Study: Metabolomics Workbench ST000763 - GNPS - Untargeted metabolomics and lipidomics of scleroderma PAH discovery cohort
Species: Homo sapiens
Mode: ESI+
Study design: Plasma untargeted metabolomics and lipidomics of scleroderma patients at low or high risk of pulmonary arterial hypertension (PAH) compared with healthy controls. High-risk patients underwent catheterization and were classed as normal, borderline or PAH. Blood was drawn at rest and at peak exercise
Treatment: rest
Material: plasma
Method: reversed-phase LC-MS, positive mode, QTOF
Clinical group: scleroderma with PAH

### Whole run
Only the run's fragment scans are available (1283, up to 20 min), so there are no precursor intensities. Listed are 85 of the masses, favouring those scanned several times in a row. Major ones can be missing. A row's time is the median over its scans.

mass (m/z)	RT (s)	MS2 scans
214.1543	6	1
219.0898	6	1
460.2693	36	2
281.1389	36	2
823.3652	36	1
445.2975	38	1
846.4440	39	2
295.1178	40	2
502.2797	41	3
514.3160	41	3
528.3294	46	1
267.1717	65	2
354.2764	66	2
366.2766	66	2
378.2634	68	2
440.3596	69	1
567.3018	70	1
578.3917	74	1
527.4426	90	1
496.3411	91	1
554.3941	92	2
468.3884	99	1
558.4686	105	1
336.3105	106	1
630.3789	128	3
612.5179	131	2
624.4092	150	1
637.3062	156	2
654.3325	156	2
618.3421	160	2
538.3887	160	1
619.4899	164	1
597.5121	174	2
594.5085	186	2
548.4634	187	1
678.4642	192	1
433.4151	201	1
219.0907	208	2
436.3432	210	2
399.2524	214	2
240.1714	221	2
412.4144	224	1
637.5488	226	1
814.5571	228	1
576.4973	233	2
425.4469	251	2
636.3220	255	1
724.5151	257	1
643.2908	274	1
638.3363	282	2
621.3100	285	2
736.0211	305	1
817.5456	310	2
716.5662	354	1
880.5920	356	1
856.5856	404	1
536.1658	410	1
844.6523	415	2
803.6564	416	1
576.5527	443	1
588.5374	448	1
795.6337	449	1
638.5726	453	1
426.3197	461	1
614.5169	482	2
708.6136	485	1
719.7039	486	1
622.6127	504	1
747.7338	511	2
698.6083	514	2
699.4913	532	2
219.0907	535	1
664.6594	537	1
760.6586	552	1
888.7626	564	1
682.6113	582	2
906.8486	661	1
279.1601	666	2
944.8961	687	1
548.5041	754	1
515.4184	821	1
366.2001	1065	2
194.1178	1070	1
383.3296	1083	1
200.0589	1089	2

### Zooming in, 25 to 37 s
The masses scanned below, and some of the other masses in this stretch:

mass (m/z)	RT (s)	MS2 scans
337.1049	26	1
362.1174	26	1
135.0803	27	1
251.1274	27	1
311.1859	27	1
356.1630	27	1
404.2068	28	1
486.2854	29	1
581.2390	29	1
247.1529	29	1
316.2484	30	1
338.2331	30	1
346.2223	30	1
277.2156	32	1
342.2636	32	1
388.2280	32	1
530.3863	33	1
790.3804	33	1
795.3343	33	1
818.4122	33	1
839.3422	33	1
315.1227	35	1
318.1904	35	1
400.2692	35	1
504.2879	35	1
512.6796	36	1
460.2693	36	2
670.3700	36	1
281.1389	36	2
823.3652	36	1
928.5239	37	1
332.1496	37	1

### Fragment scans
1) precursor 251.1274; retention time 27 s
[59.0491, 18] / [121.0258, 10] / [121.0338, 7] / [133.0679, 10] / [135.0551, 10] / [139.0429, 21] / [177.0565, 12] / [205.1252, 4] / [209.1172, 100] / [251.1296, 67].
Assigned ions: 209.1172 C12H17O3+, 59.0491 C3H7O+. Composition C14H19O4+; not identified further. (p = 0.92)

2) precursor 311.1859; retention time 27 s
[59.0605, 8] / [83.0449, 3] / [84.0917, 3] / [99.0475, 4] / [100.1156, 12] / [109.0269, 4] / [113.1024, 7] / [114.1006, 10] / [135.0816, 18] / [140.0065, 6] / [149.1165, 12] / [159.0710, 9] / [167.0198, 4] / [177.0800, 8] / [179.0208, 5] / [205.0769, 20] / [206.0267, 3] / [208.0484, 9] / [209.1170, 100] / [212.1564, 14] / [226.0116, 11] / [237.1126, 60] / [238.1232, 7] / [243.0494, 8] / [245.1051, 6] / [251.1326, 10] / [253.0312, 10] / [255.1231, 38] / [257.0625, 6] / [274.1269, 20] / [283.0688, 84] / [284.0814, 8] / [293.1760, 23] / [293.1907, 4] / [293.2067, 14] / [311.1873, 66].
Best ion formula, uncertain: C17H27O5+. This spectrum alone may not be enough to confirm it. (p = 0.62)

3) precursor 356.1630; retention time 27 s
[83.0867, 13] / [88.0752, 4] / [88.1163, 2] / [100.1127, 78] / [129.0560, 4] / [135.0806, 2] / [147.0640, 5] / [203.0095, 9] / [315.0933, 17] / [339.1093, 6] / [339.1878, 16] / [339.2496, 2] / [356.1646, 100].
Low-mass fragments fit 100.1127 C6H14N+, 83.0867 C6H11+.

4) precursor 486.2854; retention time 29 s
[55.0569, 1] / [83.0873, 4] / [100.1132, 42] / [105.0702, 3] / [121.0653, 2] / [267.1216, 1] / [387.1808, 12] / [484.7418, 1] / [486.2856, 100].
Formula candidates: C28H40NO6+ 0.50. Assuming C28H40NO6+: assigned ions: 387.1808 C22H27O6+, 105.0702 C8H9+, 100.1132 C6H14N+.

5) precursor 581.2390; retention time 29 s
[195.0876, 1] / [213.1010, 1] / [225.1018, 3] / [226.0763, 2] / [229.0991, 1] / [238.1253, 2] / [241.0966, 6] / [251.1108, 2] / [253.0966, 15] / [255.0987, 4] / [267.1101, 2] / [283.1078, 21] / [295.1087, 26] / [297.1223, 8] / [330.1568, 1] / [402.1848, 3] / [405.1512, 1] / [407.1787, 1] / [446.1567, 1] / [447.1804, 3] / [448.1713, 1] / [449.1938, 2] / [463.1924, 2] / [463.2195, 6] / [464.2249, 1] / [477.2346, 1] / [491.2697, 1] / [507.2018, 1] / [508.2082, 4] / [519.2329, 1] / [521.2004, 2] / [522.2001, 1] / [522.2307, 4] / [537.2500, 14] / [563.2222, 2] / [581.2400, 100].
Fragments: 295.1087 C17H15N2O3+, 283.1078 C16H15N2O3+, 253.0966 C15H13N2O2+. C33H33N4O6+; most likely C33H32N4O6 as [M+H]+. No structure assigned. (p = 0.71).
Candidates for C33H32N4O6 [M+H]+, with the chance of each: C#CC1=C(C)C(=O)NC1=Cc1[nH]c(C=C2N=C(C=C3NC(=O)C(C=C)=C3C)C(C)=C2CCC(=O)O)c(CCC(=O)O)c1C (in silico), p=0.07; C=CC1=C(C)C(=Cc2[nH]c(C=C3NC(=O)C(C=CC(=O)O)=C3C)c(C)c2C=C)N=C1C=C1NC(=O)C(CCC(=O)O)=C1C (in silico), p=0.03; not listed, p=0.90

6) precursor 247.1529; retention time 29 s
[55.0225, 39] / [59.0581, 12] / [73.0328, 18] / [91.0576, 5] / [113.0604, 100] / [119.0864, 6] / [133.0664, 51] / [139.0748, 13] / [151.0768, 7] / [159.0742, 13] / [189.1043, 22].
Composition C12H23O5+; not identified further. This scan alone may not settle the call.

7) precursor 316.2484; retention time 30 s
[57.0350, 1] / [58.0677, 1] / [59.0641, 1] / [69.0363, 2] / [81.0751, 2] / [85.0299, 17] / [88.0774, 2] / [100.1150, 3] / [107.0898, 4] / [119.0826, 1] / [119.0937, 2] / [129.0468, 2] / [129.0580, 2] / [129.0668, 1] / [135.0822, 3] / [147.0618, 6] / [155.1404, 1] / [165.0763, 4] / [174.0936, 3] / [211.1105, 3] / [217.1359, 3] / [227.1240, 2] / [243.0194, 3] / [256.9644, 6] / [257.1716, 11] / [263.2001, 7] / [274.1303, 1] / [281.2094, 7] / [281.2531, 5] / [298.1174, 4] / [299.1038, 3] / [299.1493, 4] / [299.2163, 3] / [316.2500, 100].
Composition C17H34NO4+; not identified further.

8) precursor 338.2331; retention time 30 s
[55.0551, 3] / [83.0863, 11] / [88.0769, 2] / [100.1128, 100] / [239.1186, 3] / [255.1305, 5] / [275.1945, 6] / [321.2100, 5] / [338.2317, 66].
Formula candidates: C19H32NO4+ 0.83. Low-mass fragments fit 100.1128 C6H14N+, 83.0863 C6H11+.

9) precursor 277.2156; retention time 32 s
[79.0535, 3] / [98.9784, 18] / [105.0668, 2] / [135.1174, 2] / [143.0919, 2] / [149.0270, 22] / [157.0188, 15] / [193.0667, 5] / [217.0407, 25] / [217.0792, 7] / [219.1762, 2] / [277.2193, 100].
Low-mass fragments fit 135.1174 C10H15+.

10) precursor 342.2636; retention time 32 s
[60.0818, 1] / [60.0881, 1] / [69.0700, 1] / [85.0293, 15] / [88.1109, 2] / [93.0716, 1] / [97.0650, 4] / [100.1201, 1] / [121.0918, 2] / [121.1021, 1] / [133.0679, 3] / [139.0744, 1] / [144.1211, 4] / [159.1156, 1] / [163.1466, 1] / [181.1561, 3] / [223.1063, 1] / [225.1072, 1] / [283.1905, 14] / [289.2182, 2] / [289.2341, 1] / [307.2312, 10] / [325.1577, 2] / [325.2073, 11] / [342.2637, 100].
Fragment formulas: 289.2182 C19H29O2+, 283.1905 C16H27O4+, 139.0744 C8H11O2+, 97.0650 C6H9O+, 85.0293 C4H5O2+, 69.0700 C5H9+. [M+H]+ of CAR 12:1, C19H35NO4 (rule-based lipid annotation).

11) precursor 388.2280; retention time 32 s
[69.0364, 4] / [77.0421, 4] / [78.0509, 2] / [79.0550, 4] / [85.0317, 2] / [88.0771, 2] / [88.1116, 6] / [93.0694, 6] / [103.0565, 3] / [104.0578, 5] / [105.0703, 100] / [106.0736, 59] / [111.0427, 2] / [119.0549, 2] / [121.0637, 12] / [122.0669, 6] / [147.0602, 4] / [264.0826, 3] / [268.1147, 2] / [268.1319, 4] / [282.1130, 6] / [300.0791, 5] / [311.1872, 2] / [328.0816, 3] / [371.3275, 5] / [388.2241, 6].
Low-mass fragments fit 105.0703 C8H9+, 88.1116 C5H14N+.

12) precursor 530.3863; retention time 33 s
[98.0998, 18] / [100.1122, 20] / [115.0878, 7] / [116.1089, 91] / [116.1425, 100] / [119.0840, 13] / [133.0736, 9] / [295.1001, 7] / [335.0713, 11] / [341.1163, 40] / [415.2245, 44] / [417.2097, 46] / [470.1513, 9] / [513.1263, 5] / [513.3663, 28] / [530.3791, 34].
Low-mass fragments fit 116.1425 C7H18N+, 115.0878 C5H11N2O+, 100.1122 C6H14N+.

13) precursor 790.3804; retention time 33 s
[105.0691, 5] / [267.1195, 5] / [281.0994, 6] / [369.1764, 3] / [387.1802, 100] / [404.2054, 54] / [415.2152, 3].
Best ion formula, uncertain: C44H56NO12+. Another ion of the same compound would help confirm this. (p = 0.63)

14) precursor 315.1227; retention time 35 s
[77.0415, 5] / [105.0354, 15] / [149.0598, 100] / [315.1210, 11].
Likely Diethylene glycol dibenzoate, O=C(OCCOCCOC(=O)c1ccccc1)c1ccccc1 (C18H18O5, [M+H]+). (p = 0.89).
Candidates for C18H18O5 [M+H]+, with the chance of each: Diethylene glycol dibenzoate, O=C(OCCOCCOC(=O)c1ccccc1)c1ccccc1, p=0.89; not listed, p=0.11

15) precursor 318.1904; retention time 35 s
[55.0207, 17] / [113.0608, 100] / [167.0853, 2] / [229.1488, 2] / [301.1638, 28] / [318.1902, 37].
Formula candidates: C15H28NO6+ 0.89. Assuming C15H28NO6+: fragment formulas: 301.1638 C15H25O6+, 113.0608 C6H9O2+. Losses from the precursor: NH3 to 301.1638.

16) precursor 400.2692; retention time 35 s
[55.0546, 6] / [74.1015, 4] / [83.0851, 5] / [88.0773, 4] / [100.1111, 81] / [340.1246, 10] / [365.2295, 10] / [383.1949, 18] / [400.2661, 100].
Low-mass fragments fit 100.1111 C6H14N+, 83.0851 C6H11+, 55.0546 C4H7+.

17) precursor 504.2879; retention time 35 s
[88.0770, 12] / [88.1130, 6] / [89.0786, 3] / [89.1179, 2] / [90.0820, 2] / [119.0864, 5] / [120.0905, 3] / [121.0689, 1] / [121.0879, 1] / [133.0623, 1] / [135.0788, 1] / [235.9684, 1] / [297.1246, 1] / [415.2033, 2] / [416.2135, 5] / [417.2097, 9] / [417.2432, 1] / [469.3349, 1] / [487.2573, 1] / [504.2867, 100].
Low-mass fragments fit 119.0864 C9H11+, 88.1130 C5H14N+, 88.0770 C4H10NO+.

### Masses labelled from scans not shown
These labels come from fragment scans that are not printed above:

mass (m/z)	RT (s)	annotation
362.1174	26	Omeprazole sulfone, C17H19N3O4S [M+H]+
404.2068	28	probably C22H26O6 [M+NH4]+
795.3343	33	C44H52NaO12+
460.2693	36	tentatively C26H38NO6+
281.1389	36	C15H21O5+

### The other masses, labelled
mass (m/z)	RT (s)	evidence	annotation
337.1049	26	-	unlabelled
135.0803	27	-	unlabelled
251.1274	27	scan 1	C14H19O4+
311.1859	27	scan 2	tentatively C17H27O5+
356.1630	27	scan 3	unlabelled
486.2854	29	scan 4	unlabelled
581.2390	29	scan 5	probably C33H32N4O6 [M+H]+
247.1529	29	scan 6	probably C12H23O5+
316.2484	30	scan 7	probably C17H34NO4+
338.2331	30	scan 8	unlabelled
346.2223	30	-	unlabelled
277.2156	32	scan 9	unlabelled
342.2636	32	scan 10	CAR 12:1, C19H35NO4 [M+H]+
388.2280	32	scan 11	unlabelled
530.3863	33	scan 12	unlabelled
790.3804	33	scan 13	tentatively C44H56NO12+
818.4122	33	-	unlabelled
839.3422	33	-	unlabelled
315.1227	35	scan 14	likely Diethylene glycol dibenzoate, C18H18O5 [M+H]+, usually a lab contaminant
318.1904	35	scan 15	unlabelled
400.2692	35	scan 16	unlabelled
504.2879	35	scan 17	unlabelled
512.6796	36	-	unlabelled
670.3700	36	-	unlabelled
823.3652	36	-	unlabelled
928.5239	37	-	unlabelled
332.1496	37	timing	probably [M+NH4]+ of the molecule that gives 315.1227 (likely Diethylene glycol dibenzoate), usually a lab contaminant

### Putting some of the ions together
- At 35 s, 2 masses probably come from one molecule, likely Diethylene glycol dibenzoate (C18H18O5), usually a lab contaminant: 315.1227 [M+H]+ and 332.1496 [M+NH4]+.